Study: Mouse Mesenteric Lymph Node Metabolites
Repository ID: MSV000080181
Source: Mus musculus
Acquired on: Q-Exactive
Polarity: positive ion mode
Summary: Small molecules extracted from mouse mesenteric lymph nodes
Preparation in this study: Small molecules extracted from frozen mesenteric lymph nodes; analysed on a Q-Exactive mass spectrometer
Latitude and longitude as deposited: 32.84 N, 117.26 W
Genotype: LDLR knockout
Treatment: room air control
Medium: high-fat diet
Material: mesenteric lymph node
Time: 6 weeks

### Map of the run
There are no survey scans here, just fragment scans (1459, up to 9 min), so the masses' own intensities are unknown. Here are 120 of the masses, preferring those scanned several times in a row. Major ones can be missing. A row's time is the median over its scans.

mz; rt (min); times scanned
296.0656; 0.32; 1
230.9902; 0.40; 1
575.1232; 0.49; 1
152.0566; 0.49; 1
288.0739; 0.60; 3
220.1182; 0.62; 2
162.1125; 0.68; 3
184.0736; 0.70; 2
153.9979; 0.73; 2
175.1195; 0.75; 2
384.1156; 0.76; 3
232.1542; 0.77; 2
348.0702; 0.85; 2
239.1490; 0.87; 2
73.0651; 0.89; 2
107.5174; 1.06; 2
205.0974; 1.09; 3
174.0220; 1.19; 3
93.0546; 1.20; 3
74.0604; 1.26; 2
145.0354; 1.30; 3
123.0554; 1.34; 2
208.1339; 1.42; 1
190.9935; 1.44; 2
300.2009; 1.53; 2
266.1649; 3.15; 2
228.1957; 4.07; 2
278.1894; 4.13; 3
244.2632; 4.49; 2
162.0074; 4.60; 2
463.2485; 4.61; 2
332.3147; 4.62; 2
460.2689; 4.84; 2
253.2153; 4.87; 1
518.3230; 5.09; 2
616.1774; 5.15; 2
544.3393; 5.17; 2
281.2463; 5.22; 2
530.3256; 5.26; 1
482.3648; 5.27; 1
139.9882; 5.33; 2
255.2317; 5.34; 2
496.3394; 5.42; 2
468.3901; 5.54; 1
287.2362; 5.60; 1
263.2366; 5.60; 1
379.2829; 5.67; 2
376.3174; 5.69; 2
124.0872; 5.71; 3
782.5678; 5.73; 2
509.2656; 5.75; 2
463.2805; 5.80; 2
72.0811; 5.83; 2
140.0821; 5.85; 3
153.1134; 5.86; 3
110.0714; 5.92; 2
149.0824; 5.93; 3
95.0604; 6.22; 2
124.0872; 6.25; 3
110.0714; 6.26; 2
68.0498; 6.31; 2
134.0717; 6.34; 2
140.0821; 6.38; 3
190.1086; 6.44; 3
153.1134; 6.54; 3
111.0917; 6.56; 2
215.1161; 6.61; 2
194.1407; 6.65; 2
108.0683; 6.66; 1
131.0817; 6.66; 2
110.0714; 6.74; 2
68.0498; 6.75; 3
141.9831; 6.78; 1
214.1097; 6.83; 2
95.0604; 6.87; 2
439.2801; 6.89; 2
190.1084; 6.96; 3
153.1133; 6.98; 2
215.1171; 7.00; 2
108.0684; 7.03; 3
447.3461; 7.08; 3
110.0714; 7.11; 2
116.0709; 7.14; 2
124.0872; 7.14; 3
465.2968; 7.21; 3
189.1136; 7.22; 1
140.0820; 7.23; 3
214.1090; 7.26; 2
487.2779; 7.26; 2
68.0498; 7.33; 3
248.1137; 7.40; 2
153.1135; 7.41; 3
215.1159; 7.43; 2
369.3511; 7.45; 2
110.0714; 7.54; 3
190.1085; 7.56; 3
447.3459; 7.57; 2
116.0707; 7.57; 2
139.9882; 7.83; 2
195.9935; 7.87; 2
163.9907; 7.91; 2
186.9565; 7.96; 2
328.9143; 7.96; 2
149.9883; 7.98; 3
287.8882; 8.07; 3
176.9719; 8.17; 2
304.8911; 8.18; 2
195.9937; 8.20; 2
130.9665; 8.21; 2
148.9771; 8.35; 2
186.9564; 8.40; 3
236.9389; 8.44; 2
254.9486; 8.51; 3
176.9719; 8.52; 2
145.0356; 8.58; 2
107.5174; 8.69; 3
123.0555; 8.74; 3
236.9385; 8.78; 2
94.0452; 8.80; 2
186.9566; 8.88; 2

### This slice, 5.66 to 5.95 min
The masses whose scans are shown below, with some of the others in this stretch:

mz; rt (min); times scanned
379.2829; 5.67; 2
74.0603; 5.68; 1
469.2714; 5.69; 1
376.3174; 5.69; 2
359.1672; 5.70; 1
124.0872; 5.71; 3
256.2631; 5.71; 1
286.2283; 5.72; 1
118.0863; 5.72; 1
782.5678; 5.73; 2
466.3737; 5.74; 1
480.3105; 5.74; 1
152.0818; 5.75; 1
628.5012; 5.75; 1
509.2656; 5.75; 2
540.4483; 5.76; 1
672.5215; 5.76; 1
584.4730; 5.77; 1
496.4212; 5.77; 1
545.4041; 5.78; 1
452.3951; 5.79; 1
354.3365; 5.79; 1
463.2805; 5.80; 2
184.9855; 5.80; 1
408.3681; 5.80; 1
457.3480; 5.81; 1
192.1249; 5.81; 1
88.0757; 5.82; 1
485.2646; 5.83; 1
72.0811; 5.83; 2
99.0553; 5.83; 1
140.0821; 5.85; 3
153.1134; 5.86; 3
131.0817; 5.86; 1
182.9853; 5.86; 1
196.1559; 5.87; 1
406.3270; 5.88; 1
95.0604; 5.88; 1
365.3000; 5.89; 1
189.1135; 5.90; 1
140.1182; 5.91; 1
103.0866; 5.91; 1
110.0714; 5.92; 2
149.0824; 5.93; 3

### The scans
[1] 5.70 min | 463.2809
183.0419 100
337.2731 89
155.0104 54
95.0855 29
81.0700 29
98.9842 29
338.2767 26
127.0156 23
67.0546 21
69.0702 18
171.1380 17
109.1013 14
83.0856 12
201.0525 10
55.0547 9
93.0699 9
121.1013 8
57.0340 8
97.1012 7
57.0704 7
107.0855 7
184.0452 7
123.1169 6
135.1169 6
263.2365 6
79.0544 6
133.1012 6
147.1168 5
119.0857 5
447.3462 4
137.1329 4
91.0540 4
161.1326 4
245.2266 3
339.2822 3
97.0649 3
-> Tentatively CCCCCC=CCC=CCCCCCCCC(=O)OCC(O)COP(=O)(O)OCC or a related isomer (C23H43O7P, [M+H]+). Class: Glycerophospholipids.

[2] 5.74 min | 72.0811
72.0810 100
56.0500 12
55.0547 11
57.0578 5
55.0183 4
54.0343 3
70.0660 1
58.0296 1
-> Neutral losses: NH3 to 55.0547. Likely formula C4H9N ([M+H]+, ion C4H10N+).
Ranked candidates for C4H9N [M+H]+: Pyrrolidine, C1CCNC1, p=26%; 3-Buten-1-amine, C=CCCN, p=8%; cyclopropyl(methanidyl)azanium, [CH2-][NH2+]C1CC1, p=3%; not listed, p=63%

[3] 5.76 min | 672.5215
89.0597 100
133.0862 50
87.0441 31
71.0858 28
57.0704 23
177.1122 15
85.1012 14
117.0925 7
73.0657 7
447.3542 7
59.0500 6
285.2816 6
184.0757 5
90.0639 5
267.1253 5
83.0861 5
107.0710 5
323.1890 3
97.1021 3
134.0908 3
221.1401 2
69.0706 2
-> Tentatively CCCCCCCCCCCCCCOCCOCCOCCOCCOCCOCCOCCOCCOCCOCCO or a related isomer (C34H70O11, [M+NH4]+). Class: Organooxygen compounds.

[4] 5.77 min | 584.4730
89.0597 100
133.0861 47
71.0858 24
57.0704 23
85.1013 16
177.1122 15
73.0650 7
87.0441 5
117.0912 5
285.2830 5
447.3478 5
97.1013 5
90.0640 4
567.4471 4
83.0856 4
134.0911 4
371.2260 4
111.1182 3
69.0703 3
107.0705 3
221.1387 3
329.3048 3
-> Tentatively CCCCCCCCCCCCCCOCCOCCOCCOCCOCCOCCOCCOCCO or a related isomer (C30H62O9, [M+NH4]+). Class: Organooxygen compounds.

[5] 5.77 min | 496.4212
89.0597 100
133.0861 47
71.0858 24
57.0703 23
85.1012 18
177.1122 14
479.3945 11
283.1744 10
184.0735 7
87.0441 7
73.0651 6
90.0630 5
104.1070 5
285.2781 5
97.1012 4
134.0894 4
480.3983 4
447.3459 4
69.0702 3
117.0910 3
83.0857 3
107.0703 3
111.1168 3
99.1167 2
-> Neutral losses: NH3 to 479.3945. Tentatively 3,6,9,12,15,18-Hexaoxadotriacontan-1-ol, CCCCCCCCCCCCCCOCCOCCOCCOCCOCCOCCO or a related isomer (C26H54O7, [M+NH4]+). Class: Organooxygen compounds.

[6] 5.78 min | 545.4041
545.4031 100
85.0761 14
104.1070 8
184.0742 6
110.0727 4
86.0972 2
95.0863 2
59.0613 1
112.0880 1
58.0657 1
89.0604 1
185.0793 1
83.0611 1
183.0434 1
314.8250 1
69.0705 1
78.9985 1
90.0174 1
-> Fragments with one fitting formula: 104.1070 C5H14NO+, 95.0863 C7H11+, 86.0972 C5H12N+, 85.0761 C4H9N2+, 59.0613 C2H7N2+. Often a marker: 104.1070 (choline); isomers are possible.

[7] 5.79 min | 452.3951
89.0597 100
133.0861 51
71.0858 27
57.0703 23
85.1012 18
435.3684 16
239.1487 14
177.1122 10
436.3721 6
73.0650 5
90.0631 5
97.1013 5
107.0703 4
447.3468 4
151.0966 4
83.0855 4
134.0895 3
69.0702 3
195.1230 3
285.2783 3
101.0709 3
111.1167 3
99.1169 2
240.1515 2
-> Neutral losses: NH3 to 435.3684. Tentatively CCCCCCCCCCCCCCOCCOCCOCCOCCOCCO or a related isomer (C24H50O6, [M+NH4]+). Class: Organooxygen compounds. This scan alone may not settle the call.

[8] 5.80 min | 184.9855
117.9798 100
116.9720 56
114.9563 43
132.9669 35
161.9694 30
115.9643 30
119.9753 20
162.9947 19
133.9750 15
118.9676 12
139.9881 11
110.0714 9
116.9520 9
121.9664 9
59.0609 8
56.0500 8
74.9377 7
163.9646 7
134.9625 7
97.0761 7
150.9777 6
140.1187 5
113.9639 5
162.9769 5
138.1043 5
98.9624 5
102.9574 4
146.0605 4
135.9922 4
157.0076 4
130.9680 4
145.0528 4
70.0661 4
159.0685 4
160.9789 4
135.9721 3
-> Likely inorganic or metal-containing ion.

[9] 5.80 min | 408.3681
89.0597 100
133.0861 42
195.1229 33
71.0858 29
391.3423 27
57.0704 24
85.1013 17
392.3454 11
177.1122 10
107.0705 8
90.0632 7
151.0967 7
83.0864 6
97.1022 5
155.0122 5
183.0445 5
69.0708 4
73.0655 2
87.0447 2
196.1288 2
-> Neutral losses: NH3 to 391.3423. Tentatively 2-[2-[2-(2-tetradecoxyethoxy)ethoxy]ethoxy]ethanol, CCCCCCCCCCCCCCOCCOCCOCCOCCO or a related isomer (C22H46O5, [M+NH4]+). Class: Organooxygen compounds.

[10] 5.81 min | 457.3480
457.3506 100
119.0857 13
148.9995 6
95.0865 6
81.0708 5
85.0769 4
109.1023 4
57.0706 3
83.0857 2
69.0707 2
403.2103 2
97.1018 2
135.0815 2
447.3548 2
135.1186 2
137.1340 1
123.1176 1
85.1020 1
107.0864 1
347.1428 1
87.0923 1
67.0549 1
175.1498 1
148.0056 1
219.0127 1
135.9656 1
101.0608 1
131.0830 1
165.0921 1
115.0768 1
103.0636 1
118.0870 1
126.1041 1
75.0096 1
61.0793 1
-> Comes out with scan 7, and the two masses fit one molecule, C24H50O6, as [M+NH4]+ there and [M+Na]+ here. That would make the ion C24H50NaO6+.

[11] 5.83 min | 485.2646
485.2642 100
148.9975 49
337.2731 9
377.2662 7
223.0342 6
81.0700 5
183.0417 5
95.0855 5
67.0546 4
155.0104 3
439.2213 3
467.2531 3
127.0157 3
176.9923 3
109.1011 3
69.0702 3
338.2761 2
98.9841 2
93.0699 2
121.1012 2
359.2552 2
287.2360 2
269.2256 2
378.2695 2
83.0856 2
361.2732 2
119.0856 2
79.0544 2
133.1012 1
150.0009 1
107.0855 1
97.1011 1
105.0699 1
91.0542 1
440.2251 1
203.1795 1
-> Comes out with scan 1, and the two masses fit one molecule, C23H43O7P, as [M+H]+ there and [M+Na]+ here. Tentatively CCCCCC=CCC=CCCCCCCCC(=O)OCC(O)COP(=O)(O)OCC or a related isomer (C23H43O7P, [M+Na]+). Class: Glycerophospholipids.
Ranked candidates for C23H43O7P [M+Na]+: CCCCCC=CCC=CCCCCCCCC(=O)OCC(O)COP(=O)(O)OCC, p=38%; CCCCCC=CCC=CCCCCCCCC(=O)OCC(O)COP(=O)(OC)OC (in silico), p=8%; not listed, p=54%

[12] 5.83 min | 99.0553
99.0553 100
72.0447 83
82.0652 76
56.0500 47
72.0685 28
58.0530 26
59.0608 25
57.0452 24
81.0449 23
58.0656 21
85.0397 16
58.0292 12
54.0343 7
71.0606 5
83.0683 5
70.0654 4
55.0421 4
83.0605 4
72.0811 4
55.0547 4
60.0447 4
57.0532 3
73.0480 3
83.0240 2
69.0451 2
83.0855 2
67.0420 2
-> Neutral losses: H2O to 81.0449, HCN to 72.0447, C2H2O to 57.0452, HNCO to 56.0500. Likely formula C4H6N2O ([M+H]+, ion C4H7N2O+).

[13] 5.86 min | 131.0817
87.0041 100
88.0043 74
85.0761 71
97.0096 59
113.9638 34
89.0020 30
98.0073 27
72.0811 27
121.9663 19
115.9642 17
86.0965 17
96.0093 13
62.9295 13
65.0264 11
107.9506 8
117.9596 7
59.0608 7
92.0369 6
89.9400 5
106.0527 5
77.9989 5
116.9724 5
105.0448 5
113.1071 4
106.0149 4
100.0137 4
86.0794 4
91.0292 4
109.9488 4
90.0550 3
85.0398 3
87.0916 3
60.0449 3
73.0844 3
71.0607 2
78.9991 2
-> Neutral losses: CH2O2 to 85.0761. Ion formula probably C5H11N2O2+. Some main peaks are unassigned, so the spectrum may be mixed.

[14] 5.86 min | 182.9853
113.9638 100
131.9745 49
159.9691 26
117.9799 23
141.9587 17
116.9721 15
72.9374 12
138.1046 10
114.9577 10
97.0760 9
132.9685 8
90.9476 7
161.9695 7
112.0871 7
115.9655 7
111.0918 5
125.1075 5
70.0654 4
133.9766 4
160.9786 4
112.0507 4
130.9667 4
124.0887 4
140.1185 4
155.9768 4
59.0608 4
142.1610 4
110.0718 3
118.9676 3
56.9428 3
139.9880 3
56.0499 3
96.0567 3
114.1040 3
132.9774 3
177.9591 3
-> Likely inorganic or metal-containing ion.

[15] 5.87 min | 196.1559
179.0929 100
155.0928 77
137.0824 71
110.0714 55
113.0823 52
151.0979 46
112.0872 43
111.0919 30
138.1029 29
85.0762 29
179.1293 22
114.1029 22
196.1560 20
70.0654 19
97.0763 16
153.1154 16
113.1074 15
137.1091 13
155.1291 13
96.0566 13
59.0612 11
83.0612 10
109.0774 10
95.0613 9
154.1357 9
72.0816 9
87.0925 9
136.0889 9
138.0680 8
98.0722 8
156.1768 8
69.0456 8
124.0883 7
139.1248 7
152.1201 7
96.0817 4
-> Neutral losses: NH3 to 179.1293, C2H7N to 151.0979, C3H9N to 137.0824. Ion formula probably C9H18N5+.

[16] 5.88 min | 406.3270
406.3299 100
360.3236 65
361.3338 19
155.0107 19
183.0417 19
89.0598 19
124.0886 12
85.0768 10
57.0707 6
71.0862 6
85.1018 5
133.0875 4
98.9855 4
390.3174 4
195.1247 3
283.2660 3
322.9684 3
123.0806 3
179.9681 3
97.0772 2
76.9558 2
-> Neutral losses: CH2O2 to 360.3236. Fragments with one fitting formula: 89.0598 C4H9O2+, 85.1018 C6H13+, 85.0768 C4H9N2+, 71.0862 C5H11+, 57.0707 C4H9+. Often a marker: 89.0598 (polyethylene glycol unit); isomers are possible. Formula candidates: C20H44N3O5+ 0.23.

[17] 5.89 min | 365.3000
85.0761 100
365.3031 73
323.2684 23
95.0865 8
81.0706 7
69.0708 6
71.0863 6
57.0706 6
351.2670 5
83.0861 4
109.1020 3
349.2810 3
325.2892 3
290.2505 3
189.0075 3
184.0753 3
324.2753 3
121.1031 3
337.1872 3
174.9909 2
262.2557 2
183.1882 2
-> Fragments with one fitting formula: 95.0865 C7H11+, 85.0761 C4H9N2+, 81.0706 C6H9+, 71.0863 C5H11+, 69.0708 C5H9+.

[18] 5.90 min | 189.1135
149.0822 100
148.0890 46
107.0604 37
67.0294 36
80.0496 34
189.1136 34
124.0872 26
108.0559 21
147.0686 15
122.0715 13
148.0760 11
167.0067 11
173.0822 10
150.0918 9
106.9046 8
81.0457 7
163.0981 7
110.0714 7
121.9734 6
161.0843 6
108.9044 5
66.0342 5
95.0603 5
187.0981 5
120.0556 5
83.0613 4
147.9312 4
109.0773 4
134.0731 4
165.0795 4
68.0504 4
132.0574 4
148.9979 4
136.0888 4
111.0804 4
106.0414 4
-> Ion formula probably C10H13N4+.

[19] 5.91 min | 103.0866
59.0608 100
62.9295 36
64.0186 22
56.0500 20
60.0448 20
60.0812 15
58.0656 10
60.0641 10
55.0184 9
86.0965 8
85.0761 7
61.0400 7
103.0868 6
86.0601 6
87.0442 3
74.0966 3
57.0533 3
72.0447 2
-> Neutral losses: HNCO to 60.0812, CH3NO to 58.0656. Likely formula C4H10N2O ([M+H]+, ion C4H11N2O+).

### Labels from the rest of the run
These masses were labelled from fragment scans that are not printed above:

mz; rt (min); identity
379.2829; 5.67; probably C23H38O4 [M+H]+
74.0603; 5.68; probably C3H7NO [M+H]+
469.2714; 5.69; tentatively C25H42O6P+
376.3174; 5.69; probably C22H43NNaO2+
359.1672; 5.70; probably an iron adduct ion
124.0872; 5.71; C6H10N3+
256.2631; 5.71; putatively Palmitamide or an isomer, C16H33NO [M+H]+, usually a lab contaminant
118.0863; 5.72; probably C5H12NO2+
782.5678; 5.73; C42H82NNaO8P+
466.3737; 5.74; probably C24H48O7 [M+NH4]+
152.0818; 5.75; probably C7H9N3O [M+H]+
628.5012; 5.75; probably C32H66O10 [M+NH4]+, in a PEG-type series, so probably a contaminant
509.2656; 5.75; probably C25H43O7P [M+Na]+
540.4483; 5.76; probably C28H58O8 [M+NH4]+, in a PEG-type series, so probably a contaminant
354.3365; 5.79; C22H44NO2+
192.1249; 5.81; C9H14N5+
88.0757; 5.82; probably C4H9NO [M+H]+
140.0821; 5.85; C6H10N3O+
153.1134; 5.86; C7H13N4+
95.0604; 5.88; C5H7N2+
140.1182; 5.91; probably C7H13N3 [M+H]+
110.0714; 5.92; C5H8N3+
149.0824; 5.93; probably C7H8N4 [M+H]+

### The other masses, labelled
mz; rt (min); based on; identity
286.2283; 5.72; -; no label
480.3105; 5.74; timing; probably [M+NH4]+ of the molecule that gives 463.2805 (tentatively CCCCCC=CCC=CCCCCCCCC(=O)OCC(O)COP(=O)(O)OCC or an isomer)
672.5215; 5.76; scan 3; tentatively CCCCCCCCCCCCCCOCCOCCOCCOCCOCCOCCOCCOCCOCCOCCO or an isomer, C34H70O11 [M+NH4]+, usually a lab contaminant
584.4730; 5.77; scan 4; tentatively CCCCCCCCCCCCCCOCCOCCOCCOCCOCCOCCOCCOCCO or an isomer, C30H62O9 [M+NH4]+, usually a lab contaminant
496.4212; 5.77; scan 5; tentatively 3,6,9,12,15,18-Hexaoxadotriacontan-1-ol or an isomer, C26H54O7 [M+NH4]+, usually a lab contaminant
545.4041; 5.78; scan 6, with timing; probably [M+Na]+ of the molecule that gives 540.4483 (C28H58O8), in a PEG-type series, so probably a contaminant
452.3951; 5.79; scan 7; tentatively CCCCCCCCCCCCCCOCCOCCOCCOCCOCCO or an isomer, C24H50O6 [M+NH4]+, usually a lab contaminant
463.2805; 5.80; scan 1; tentatively CCCCCC=CCC=CCCCCCCCC(=O)OCC(O)COP(=O)(O)OCC or an isomer, C23H43O7P [M+H]+
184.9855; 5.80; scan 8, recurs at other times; probably an inorganic or metal-containing ion (perhaps background, or a peak's tail)
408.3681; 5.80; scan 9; tentatively 2-[2-[2-(2-tetradecoxyethoxy)ethoxy]ethoxy]ethanol or an isomer, C22H46O5 [M+NH4]+, usually a lab contaminant
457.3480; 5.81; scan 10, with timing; probably [M+Na]+ of the molecule that gives 452.3951 (tentatively CCCCCCCCCCCCCCOCCOCCOCCOCCOCCO or an isomer), usually a lab contaminant
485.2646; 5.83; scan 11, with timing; probably [M+Na]+ of the molecule that gives 463.2805 (tentatively CCCCCC=CCC=CCCCCCCCC(=O)OCC(O)COP(=O)(O)OCC or an isomer)
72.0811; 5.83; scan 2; probably C4H9N [M+H]+
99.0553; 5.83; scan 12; probably C4H6N2O [M+H]+
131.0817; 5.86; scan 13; tentatively C5H11N2O2+ (the spectrum may be mixed)
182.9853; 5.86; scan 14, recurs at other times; probably an inorganic or metal-containing ion (perhaps background, or a peak's tail)
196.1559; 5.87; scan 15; tentatively C9H18N5+
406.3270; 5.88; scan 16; no label
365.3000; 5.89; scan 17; no label
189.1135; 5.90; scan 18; tentatively C10H13N4+
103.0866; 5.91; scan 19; probably C4H10N2O [M+H]+

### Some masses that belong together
- At 5.76 min, 2 masses probably come from one molecule, C28H58O8, in a PEG-type series, so probably a contaminant: 540.4483 [M+NH4]+ and 545.4041 [M+Na]+.
- At 5.79 min, 2 masses probably come from one molecule, tentatively CCCCCCCCCCCCCCOCCOCCOCCOCCOCCO or an isomer (C24H50O6), usually a lab contaminant: 452.3951 [M+NH4]+ and 457.3480 [M+Na]+.
- At 5.80 min, 3 masses probably come from one molecule, tentatively CCCCCC=CCC=CCCCCCCCC(=O)OCC(O)COP(=O)(O)OCC or an isomer (C23H43O7P): 463.2805 [M+H]+, 485.2646 [M+Na]+ and 480.3105 [M+NH4]+.